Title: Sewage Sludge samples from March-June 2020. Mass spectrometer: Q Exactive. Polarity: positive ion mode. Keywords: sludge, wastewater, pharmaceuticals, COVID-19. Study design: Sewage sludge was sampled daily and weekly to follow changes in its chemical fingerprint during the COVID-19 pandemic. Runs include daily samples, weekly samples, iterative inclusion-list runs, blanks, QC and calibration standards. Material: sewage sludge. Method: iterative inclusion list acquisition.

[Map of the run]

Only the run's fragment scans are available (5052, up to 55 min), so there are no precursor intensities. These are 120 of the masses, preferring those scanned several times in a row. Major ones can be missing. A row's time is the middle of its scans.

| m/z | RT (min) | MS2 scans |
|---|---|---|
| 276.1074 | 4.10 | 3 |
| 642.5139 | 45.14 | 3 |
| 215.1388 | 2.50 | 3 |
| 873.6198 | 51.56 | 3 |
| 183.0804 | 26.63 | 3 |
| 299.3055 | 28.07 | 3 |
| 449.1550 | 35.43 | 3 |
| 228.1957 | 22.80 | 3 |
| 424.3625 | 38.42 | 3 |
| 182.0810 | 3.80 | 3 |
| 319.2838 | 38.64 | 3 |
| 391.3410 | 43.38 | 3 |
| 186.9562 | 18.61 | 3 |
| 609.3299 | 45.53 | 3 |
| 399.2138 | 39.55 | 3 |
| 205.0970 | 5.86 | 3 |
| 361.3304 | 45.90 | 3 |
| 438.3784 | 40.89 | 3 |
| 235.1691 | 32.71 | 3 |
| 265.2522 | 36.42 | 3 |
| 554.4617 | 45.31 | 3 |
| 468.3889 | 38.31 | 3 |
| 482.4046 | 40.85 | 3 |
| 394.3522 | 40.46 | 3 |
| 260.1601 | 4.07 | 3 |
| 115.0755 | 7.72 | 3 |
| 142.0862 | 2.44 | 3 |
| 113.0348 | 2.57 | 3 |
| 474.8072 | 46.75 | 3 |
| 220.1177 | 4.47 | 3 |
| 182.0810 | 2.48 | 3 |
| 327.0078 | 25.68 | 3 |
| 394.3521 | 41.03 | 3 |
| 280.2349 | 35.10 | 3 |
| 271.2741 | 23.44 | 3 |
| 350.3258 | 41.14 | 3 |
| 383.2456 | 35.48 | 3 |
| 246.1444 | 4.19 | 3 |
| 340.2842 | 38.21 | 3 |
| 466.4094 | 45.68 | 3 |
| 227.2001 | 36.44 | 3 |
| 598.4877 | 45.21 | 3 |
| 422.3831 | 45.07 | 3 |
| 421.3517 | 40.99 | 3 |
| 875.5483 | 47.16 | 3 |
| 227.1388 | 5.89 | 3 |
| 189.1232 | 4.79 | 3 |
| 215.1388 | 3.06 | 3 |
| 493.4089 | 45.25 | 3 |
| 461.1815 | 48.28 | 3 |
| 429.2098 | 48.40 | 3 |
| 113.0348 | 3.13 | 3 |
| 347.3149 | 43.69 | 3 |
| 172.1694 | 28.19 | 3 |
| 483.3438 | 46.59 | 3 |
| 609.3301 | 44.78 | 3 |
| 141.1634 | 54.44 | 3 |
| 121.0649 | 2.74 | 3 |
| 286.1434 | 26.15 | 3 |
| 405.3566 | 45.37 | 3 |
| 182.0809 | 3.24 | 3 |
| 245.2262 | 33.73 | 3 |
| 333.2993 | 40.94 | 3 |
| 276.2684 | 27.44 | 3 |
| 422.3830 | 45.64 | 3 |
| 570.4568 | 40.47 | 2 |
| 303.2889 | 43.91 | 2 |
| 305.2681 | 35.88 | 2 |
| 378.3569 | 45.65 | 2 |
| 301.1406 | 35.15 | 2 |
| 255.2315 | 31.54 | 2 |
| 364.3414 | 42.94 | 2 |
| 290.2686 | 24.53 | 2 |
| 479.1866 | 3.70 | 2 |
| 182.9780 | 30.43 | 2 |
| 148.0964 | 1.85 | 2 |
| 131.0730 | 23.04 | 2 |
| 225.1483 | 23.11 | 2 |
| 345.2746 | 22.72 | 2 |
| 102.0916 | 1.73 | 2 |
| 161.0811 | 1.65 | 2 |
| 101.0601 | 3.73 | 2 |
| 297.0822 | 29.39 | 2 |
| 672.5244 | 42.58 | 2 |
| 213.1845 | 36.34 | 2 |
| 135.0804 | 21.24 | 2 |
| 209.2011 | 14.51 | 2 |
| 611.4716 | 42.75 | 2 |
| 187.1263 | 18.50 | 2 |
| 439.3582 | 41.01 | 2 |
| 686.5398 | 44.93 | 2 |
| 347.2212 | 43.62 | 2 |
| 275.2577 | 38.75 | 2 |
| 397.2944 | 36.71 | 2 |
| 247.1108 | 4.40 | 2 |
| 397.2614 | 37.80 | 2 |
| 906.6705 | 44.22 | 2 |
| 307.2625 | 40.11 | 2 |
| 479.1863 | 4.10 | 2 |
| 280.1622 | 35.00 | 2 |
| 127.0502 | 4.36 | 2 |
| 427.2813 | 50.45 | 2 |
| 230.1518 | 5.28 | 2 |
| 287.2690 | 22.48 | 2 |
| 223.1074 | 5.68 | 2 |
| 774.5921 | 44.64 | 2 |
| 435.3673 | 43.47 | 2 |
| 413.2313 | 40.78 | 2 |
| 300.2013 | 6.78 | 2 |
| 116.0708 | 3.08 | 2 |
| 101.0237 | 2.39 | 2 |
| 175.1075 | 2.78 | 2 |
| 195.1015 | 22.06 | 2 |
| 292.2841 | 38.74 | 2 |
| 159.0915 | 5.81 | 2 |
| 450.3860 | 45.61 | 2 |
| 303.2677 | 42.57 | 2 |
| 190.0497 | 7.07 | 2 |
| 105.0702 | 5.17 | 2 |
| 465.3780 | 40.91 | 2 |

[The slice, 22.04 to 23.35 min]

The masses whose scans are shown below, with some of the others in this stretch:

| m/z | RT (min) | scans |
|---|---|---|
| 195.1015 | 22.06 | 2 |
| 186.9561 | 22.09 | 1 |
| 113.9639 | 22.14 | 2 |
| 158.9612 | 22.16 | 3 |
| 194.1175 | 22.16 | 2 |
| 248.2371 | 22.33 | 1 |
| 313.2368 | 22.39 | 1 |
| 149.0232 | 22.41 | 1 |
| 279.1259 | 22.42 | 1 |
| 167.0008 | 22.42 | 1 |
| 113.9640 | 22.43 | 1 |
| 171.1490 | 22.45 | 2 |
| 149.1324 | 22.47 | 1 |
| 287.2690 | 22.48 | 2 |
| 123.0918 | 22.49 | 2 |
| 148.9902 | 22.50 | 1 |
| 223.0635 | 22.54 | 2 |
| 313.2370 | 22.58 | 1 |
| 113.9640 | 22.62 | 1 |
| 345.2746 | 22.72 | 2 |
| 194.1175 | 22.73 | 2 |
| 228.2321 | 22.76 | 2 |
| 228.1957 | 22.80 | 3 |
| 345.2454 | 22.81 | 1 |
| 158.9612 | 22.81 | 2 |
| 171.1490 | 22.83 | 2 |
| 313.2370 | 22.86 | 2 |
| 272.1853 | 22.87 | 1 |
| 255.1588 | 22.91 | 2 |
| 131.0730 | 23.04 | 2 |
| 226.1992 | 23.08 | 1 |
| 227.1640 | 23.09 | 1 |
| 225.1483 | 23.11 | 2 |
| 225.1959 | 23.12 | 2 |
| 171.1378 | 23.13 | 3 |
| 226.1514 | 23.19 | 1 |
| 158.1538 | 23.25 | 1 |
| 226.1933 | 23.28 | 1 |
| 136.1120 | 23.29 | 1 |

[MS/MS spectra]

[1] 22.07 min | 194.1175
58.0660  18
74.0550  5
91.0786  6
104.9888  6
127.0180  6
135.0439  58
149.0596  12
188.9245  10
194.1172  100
Composition C11H16NO2+; not identified further. (p = 0.99).
Annotated peaks: 194.1172: C11H16NO2+ precursor; 149.0596: C9H9O2+ loss of C2H7N; 135.0439: C8H7O2+ loss of C3H9N; 58.0660: C3H8N+
Possible structures for C11H15NO2 [M+H]+ (probability): 3,4-Methylenedioxy-N-methylamphetamine (MDMA), CNC(C)Cc1ccc2c(c1)OCO2 (0.40); 1,3-Benzodioxolylbutanamine, CCC(N)Cc1ccc2c(c1)OCO2 (0.07); Lobivine, CN(C)CCc1ccc2c(c1)OCO2 (0.06); 3,4-Methylenedioxyphentermine, CC(C)(N)Cc1ccc2c(c1)OCO2 (0.04); none of these (0.43)

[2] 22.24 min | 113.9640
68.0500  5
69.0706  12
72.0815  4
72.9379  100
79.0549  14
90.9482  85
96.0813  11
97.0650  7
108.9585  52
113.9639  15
Reads as iron adduct ion (FeC2H4NO+). (p = 0.97)

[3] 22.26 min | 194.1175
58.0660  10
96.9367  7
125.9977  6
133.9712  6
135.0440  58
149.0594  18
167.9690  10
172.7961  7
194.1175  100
Composition C11H16NO2+; not identified further. (p = 0.99).
Annotated peaks: 194.1175: C11H16NO2+ precursor; 149.0594: C9H9O2+ loss of C2H7N; 135.0440: C8H7O2+ loss of C3H9N; 58.0660: C3H8N+
Possible structures for C11H15NO2 [M+H]+ (probability): 3,4-Methylenedioxy-N-methylamphetamine (MDMA), CNC(C)Cc1ccc2c(c1)OCO2 (0.40); 1,3-Benzodioxolylbutanamine, CCC(N)Cc1ccc2c(c1)OCO2 (0.07); Lobivine, CN(C)CCc1ccc2c(c1)OCO2 (0.06); 3,4-Methylenedioxyphentermine, CC(C)(N)Cc1ccc2c(c1)OCO2 (0.04); none of these (0.43)

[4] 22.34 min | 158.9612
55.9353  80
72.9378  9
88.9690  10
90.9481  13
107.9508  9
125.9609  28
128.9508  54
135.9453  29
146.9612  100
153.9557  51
Likely inorganic or metal-containing ion. (p = 0.80)

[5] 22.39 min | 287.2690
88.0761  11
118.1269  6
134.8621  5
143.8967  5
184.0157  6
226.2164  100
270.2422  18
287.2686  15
Likely formula C16H34N2O2 ([M+H]+, ion C16H35N2O2+). (p = 0.95).
Annotated peaks: 287.2686: C16H35N2O2+ precursor; 226.2164: C14H28NO+ loss of C2H7NO; 88.0761: C4H10NO+
Possible structures for C16H34N2O2 [M+H]+ (probability): N-[2-(2-hydroxyethylamino)ethyl]dodecanamide, CCCCCCCCCCCC(=O)NCCNCCO (0.47); N-(2-aminoethyl)-N-(2-hydroxyethyl)dodecanamide, CCCCCCCCCCCC(=O)N(CCN)CCO (0.05); none of these (0.48)

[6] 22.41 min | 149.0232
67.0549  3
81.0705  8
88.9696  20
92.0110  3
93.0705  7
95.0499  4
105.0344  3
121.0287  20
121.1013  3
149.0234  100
Composition C8H5O3+; not identified further. A better scan would help confirm this.

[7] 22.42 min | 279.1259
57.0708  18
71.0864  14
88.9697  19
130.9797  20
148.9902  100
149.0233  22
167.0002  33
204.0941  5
Likely formula C12H22O5S ([M+H]+, ion C12H23O5S+). (p = 0.70).
Annotated peaks: 148.9902: C4H5O4S+; 130.9797: C4H3O3S+; 88.9697: C2HO2S+; 71.0864: C5H11+; 57.0708: C4H9+
Possible structures for C12H22O5S [M+H]+ (probability): CC(C)(C)OC(=O)CS(=O)CC(=O)OC(C)(C)C (0.17); none of these (0.83)

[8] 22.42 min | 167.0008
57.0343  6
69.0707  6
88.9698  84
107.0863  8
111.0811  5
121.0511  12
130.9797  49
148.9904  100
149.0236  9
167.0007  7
Likely formula C4H6O5S ([M+H]+, ion C4H7O5S+). (p = 0.79).
Annotated peaks: 167.0007: C4H7O5S+ precursor; 148.9904: C4H5O4S+ loss of H2O; 130.9797: C4H3O3S+ loss of 2 H2O; 88.9698: C2HO2S+ loss of C2H6O3; 57.0343: C3H5O+
Possible structures for C4H6O5S [M+H]+ (probability): thiodiacetic acid sulfoxide, O=C(O)CS(=O)CC(=O)O (0.18); none of these (0.82)

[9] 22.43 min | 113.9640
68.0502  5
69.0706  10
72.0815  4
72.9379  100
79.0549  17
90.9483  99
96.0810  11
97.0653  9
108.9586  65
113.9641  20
Reads as iron adduct ion (FeC2H4NO+). (p = 0.97)

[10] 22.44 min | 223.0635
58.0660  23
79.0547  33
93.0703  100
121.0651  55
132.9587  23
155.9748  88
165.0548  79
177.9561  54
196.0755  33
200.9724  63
Fragments with one fitting formula: 121.0651 C8H9O+, 93.0703 C7H9+, 79.0547 C6H7+. No formula scored well. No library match.

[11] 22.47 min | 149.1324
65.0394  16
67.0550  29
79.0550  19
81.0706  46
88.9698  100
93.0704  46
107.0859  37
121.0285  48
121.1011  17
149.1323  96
Composition C11H17+; not identified further. (p = 1.00).
Annotated peaks: 149.1323: C11H17+ precursor; 121.1011: C9H13+ loss of C2H4; 107.0859: C8H11+ loss of C3H6; 93.0704: C7H9+ loss of C4H8; 81.0706: C6H9+ loss of C5H8; 79.0550: C6H7+ loss of C5H10; 67.0550: C5H7+ loss of C6H10; 65.0394: C5H5+ loss of C6H12

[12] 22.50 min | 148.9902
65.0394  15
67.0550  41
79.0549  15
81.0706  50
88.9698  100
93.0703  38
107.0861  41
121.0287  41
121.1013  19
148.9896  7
Losses from the precursor: C2H4O2 to 88.9698. No formula scored well. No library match.

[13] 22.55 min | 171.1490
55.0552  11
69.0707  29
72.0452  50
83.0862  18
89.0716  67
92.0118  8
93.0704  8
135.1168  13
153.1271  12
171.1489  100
[M+H]+ of C9H18N2O; best candidate, uncertain: 3-Cyclohexyl-1,1-dimethylurea, CN(C)C(=O)NC1CCCCC1. (p = 0.60).
Annotated peaks: 171.1489: C9H19N2O+ precursor; 93.0704: C7H9+; 89.0716: C3H9N2O+ loss of C6H10; 83.0862: C6H11+ loss of C3H8N2O; 72.0452: C3H6NO+ loss of C6H13N; 69.0707: C5H9+; 55.0552: C4H7+
Possible structures for C9H18N2O [M+H]+ (probability): 3-Cyclohexyl-1,1-dimethylurea, CN(C)C(=O)NC1CCCCC1 (0.60); none of these (0.40)

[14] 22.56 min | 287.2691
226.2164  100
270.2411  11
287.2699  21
Likely formula C16H34N2O2 ([M+H]+, ion C16H35N2O2+). (p = 0.90).
Annotated peaks: 287.2699: C16H35N2O2+ precursor; 226.2164: C14H28NO+ loss of C2H7NO

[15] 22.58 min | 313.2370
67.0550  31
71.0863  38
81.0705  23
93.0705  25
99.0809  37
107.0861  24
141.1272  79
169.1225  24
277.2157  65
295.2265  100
Composition C18H33O4+; not identified further. (p = 1.00).
Annotated peaks: 169.1225: C10H17O2+; 141.1272: C9H17O+; 107.0861: C8H11+; 99.0809: C6H11O+; 93.0705: C7H9+; 81.0705: C6H9+; 71.0863: C5H11+; 67.0550: C5H7+

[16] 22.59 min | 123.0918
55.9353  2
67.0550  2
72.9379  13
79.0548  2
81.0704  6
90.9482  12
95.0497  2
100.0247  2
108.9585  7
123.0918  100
Ion formula probably C7H11N2+. This spectrum alone may not be enough to confirm it.

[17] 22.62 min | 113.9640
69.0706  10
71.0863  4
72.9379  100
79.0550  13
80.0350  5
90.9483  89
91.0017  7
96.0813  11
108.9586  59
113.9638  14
Reads as iron adduct ion (FeC2H4NO+). (p = 0.97)

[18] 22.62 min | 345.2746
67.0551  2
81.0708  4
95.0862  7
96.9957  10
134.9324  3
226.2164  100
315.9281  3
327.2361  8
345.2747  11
Ion formula probably C18H37N2O4+. (p = 0.59).
Annotated peaks: 345.2747: C18H37N2O4+ precursor; 226.2164: C14H28NO+; 95.0862: C7H11+; 81.0708: C6H9+
Possible structures for C18H36N2O4 [M+H]+ (probability): CCCCCCCCCCCC(=O)NCCN(CCO)CC(=O)O (0.38); none of these (0.62)

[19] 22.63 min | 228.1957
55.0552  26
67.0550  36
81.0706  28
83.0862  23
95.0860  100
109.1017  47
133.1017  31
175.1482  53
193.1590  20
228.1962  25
Composition C13H26NO2+; not identified further. (p = 0.99).
Annotated peaks: 228.1962: C13H26NO2+ precursor; 193.1590: C13H21O+ loss of H2O + NH3; 175.1482: C13H19+ loss of 2 H2O + NH3; 133.1017: C10H13+; 109.1017: C8H13+; 95.0860: C7H11+; 83.0862: C6H11+; 81.0706: C6H9+; 67.0550: C5H7+; 55.0552: C4H7+

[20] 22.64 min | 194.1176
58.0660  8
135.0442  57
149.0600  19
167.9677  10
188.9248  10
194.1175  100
Composition C11H16NO2+; not identified further. (p = 0.99).
Annotated peaks: 194.1175: C11H16NO2+ precursor; 149.0600: C9H9O2+ loss of C2H7N; 135.0442: C8H7O2+ loss of C3H9N; 58.0660: C3H8N+
Possible structures for C11H15NO2 [M+H]+ (probability): 3,4-Methylenedioxy-N-methylamphetamine (MDMA), CNC(C)Cc1ccc2c(c1)OCO2 (0.42); 1,3-Benzodioxolylbutanamine, CCC(N)Cc1ccc2c(c1)OCO2 (0.07); Lobivine, CN(C)CCc1ccc2c(c1)OCO2 (0.06); 3,4-Methylenedioxyphentermine, CC(C)(N)Cc1ccc2c(c1)OCO2 (0.04); none of these (0.41)

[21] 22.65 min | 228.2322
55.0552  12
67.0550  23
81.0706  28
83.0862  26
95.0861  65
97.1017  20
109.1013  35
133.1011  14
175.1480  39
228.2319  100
Composition C14H30NO+; not identified further. (p = 0.97).
Annotated peaks: 228.2319: C14H30NO+ precursor; 109.1013: C8H13+; 97.1017: C7H13+; 95.0861: C7H11+; 83.0862: C6H11+; 81.0706: C6H9+; 67.0550: C5H7+; 55.0552: C4H7+

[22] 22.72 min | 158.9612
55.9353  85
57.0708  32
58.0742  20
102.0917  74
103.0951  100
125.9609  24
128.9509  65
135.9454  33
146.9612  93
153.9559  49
Likely inorganic or metal-containing ion. (p = 0.80)

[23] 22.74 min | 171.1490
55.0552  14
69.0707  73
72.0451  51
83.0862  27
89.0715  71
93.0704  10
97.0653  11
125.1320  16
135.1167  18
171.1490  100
[M+H]+ of C9H18N2O; best candidate, uncertain: 3-Cyclohexyl-1,1-dimethylurea, CN(C)C(=O)NC1CCCCC1. (p = 0.60).
Annotated peaks: 171.1490: C9H19N2O+ precursor; 97.0653: C6H9O+ loss of C3H10N2; 93.0704: C7H9+; 89.0715: C3H9N2O+ loss of C6H10; 83.0862: C6H11+ loss of C3H8N2O; 72.0451: C3H6NO+ loss of C6H13N; 69.0707: C5H9+; 55.0552: C4H7+
Possible structures for C9H18N2O [M+H]+ (probability): 3-Cyclohexyl-1,1-dimethylurea, CN(C)C(=O)NC1CCCCC1 (0.60); none of these (0.40)

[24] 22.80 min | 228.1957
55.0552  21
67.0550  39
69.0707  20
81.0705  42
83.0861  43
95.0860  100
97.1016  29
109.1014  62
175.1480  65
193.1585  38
Composition C13H26NO2+; not identified further. (p = 1.00). Likely class: Fatty Acyls.
Annotated peaks: 193.1585: C13H21O+ loss of H2O + NH3; 175.1480: C13H19+ loss of 2 H2O + NH3; 109.1014: C8H13+; 97.1016: C7H13+; 95.0860: C7H11+; 83.0861: C6H11+; 81.0705: C6H9+; 69.0707: C5H9+; 67.0550: C5H7+; 55.0552: C4H7+

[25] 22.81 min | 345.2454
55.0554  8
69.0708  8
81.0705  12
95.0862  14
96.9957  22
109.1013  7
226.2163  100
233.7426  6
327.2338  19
Fragments with one fitting formula: 109.1013 C8H13+, 95.0862 C7H11+, 81.0705 C6H9+. No formula scored well. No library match.

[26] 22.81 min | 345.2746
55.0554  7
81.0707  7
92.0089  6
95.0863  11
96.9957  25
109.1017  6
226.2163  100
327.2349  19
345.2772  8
Fragments with one fitting formula: 109.1017 C8H13+, 95.0863 C7H11+. No formula scored well. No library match.

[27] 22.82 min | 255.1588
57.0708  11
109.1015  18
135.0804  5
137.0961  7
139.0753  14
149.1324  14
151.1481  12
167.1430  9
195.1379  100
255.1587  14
Likely formula C14H22O4 ([M+H]+, ion C14H23O4+). (p = 0.91).
Annotated peaks: 255.1587: C14H23O4+ precursor; 195.1379: C12H19O2+ loss of C2H4O2; 167.1430: C11H19O+ loss of C3H4O3; 151.1481: C11H19+; 149.1324: C11H17+; 139.0753: C8H11O2+; 137.0961: C9H13O+; 135.0804: C9H11O+; 109.1015: C8H13+; 57.0708: C4H9+

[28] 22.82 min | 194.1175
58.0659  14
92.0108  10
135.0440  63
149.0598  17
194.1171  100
Likely formula C11H15NO2 ([M+H]+, ion C11H16NO2+). (p = 0.93).
Annotated peaks: 194.1171: C11H16NO2+ precursor; 149.0598: C9H9O2+ loss of C2H7N; 135.0440: C8H7O2+ loss of C3H9N; 58.0659: C3H8N+
Possible structures for C11H15NO2 [M+H]+ (probability): 1,3-Benzodioxolylbutanamine, CCC(N)Cc1ccc2c(c1)OCO2 (0.08); CNC(C)Cc1cccc(C(=O)O)c1 (in silico) (0.03); none of these (0.89)

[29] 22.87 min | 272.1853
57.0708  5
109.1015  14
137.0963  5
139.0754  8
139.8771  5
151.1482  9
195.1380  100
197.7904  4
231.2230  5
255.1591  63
Elutes with scan 27, and together they fit one molecule, C14H22O4, as [M+H]+ there and [M+NH4]+ here. So this ion is probably C14H26NO4+.
Annotated peaks: 255.1591: C14H23O4+ loss of NH3; 195.1380: C12H19O2+ loss of C2H7NO2; 151.1482: C11H19+; 139.0754: C8H11O2+; 137.0963: C9H13O+; 109.1015: C8H13+; 57.0708: C4H9+
Possible structures for C14H22O4 [M+NH4]+ (probability): CCC1(C(C)C)OC(=O)C(=C(C)OC(C)=O)C1C (0.16); CC(C)(C)CC(C)(C)C1=CC(=O)OC1CC(=O)O (0.06); CCC1(CC)OC(=O)C(=C(C)OC(C)=O)C1(C)C (0.05); none of these (0.73)

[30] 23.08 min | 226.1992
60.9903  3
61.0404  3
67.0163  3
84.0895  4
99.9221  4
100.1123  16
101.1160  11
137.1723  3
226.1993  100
Composition C13H25N2O+; not identified further. What was isolated is the M+1 isotope of that ion.

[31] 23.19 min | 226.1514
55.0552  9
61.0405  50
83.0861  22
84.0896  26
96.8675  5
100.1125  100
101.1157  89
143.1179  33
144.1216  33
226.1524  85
Fragments with one fitting formula: 143.1179 C7H15N2O+, 100.1125 C6H14N+, 83.0861 C6H11+. No formula scored well. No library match.

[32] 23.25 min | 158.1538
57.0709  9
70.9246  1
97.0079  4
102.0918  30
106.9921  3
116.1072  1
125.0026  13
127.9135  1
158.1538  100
Likely formula C9H19NO ([M+H]+, ion C9H20NO+). (p = 0.93).
Annotated peaks: 158.1538: C9H20NO+ precursor; 102.0918: C5H12NO+ loss of C4H8; 57.0709: C4H9+

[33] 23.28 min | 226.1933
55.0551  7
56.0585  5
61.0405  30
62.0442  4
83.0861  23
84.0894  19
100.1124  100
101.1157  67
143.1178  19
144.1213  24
Fragments with one fitting formula: 100.1124 C6H14N+, 83.0861 C6H11+. No formula scored well. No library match.

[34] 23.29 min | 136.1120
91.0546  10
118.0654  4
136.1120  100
Composition C9H14N+; not identified further. A better scan would help confirm this. (p = 0.97).
Annotated peaks: 136.1120: C9H14N+ precursor; 91.0546: C7H7+ loss of C2H7N

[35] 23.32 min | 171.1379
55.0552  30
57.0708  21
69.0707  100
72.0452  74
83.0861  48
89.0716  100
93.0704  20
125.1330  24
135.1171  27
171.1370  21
Likely formula C10H18O2 ([M+H]+, ion C10H19O2+). (p = 0.95).
Annotated peaks: 171.1370: C10H19O2+ precursor; 135.1171: C10H15+ loss of 2 H2O; 125.1330: C9H17+ loss of CH2O2; 93.0704: C7H9+; 83.0861: C6H11+ loss of C4H8O2; 69.0707: C5H9+; 57.0708: C4H9+; 55.0552: C4H7+
Possible structures for C10H18O2 [M+H]+ (probability): 3-hexenyl butyrate, CCC=CCCOC(=O)CCC (0.23); delta-Decalactone, CCCCCC1CCCC(=O)O1 (0.10); Citronellic acid, CC(C)=CCCC(C)CC(=O)O (0.06); 3Z-Hexenyl isobutyrate, CCC=CCCOC(=O)C(C)C (0.04); none of these (0.57)

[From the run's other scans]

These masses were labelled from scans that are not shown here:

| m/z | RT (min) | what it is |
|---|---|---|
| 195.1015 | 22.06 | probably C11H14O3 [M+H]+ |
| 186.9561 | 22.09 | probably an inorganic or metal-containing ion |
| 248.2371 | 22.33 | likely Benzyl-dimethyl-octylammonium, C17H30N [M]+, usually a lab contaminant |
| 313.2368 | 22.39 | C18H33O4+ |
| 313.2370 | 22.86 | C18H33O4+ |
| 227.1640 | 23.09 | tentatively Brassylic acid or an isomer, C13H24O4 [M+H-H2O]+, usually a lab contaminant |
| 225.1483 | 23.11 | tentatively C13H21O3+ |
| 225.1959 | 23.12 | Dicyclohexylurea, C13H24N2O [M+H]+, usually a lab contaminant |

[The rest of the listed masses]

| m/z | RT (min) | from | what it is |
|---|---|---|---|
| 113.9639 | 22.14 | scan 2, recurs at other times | probably an iron adduct ion (perhaps background, or a peak's tail) |
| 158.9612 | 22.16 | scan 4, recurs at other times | probably an inorganic or metal-containing ion (perhaps background, or a peak's tail) |
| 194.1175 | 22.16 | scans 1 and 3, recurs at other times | C11H16NO2+ (perhaps background, or a peak's tail) |
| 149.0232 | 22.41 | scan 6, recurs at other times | probably C8H5O3+ (perhaps background, or a peak's tail) |
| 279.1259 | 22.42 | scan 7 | probably C12H22O5S [M+H]+ |
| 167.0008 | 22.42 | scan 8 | probably C4H6O5S [M+H]+ |
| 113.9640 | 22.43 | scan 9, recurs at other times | probably an iron adduct ion (perhaps background, or a peak's tail) |
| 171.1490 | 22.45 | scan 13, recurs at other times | tentatively 3-Cyclohexyl-1,1-dimethylurea, C9H18N2O [M+H]+ (perhaps background, or a peak's tail) |
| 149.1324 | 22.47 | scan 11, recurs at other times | C11H17+ (perhaps background, or a peak's tail) |
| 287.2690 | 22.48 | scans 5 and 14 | probably C16H34N2O2 [M+H]+ |
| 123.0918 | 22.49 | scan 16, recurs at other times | tentatively C7H11N2+ (perhaps background, or a peak's tail) |
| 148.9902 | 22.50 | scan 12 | unassigned |
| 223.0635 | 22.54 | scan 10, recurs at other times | unassigned (perhaps background, or a peak's tail) |
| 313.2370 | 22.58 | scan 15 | C18H33O4+ |
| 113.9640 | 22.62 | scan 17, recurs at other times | probably an iron adduct ion (perhaps background, or a peak's tail) |
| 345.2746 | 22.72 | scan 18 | tentatively C18H37N2O4+ |
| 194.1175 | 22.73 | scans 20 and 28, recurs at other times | probably C11H15NO2 [M+H]+ (perhaps background, or a peak's tail) |
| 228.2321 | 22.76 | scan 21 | C14H30NO+ |
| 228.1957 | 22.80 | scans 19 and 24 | C13H26NO2+ |
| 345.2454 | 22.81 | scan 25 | unassigned |
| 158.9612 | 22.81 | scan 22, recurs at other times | probably an inorganic or metal-containing ion (perhaps background, or a peak's tail) |
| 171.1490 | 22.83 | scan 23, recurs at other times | tentatively 3-Cyclohexyl-1,1-dimethylurea, C9H18N2O [M+H]+ (perhaps background, or a peak's tail) |
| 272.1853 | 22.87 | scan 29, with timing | probably [M+NH4]+ of the molecule that gives 255.1588 (C14H22O4) |
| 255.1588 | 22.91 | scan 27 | probably C14H22O4 [M+H]+ |
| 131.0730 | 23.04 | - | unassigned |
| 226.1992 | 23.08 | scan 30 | perhaps an isotope peak of C13H25N2O+ |
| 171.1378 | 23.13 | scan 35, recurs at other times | probably C10H18O2 [M+H]+ (perhaps background, or a peak's tail) |
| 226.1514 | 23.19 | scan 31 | unassigned |
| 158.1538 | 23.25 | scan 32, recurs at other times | probably C9H19NO [M+H]+ (perhaps background, or a peak's tail) |
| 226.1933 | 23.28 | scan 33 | unassigned |
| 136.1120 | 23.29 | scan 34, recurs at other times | probably C9H14N+ (perhaps background, or a peak's tail) |

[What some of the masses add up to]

- At 22.91 min, 2 masses probably come from one molecule, C14H22O4: 255.1588 [M+H]+ and 272.1853 [M+NH4]+.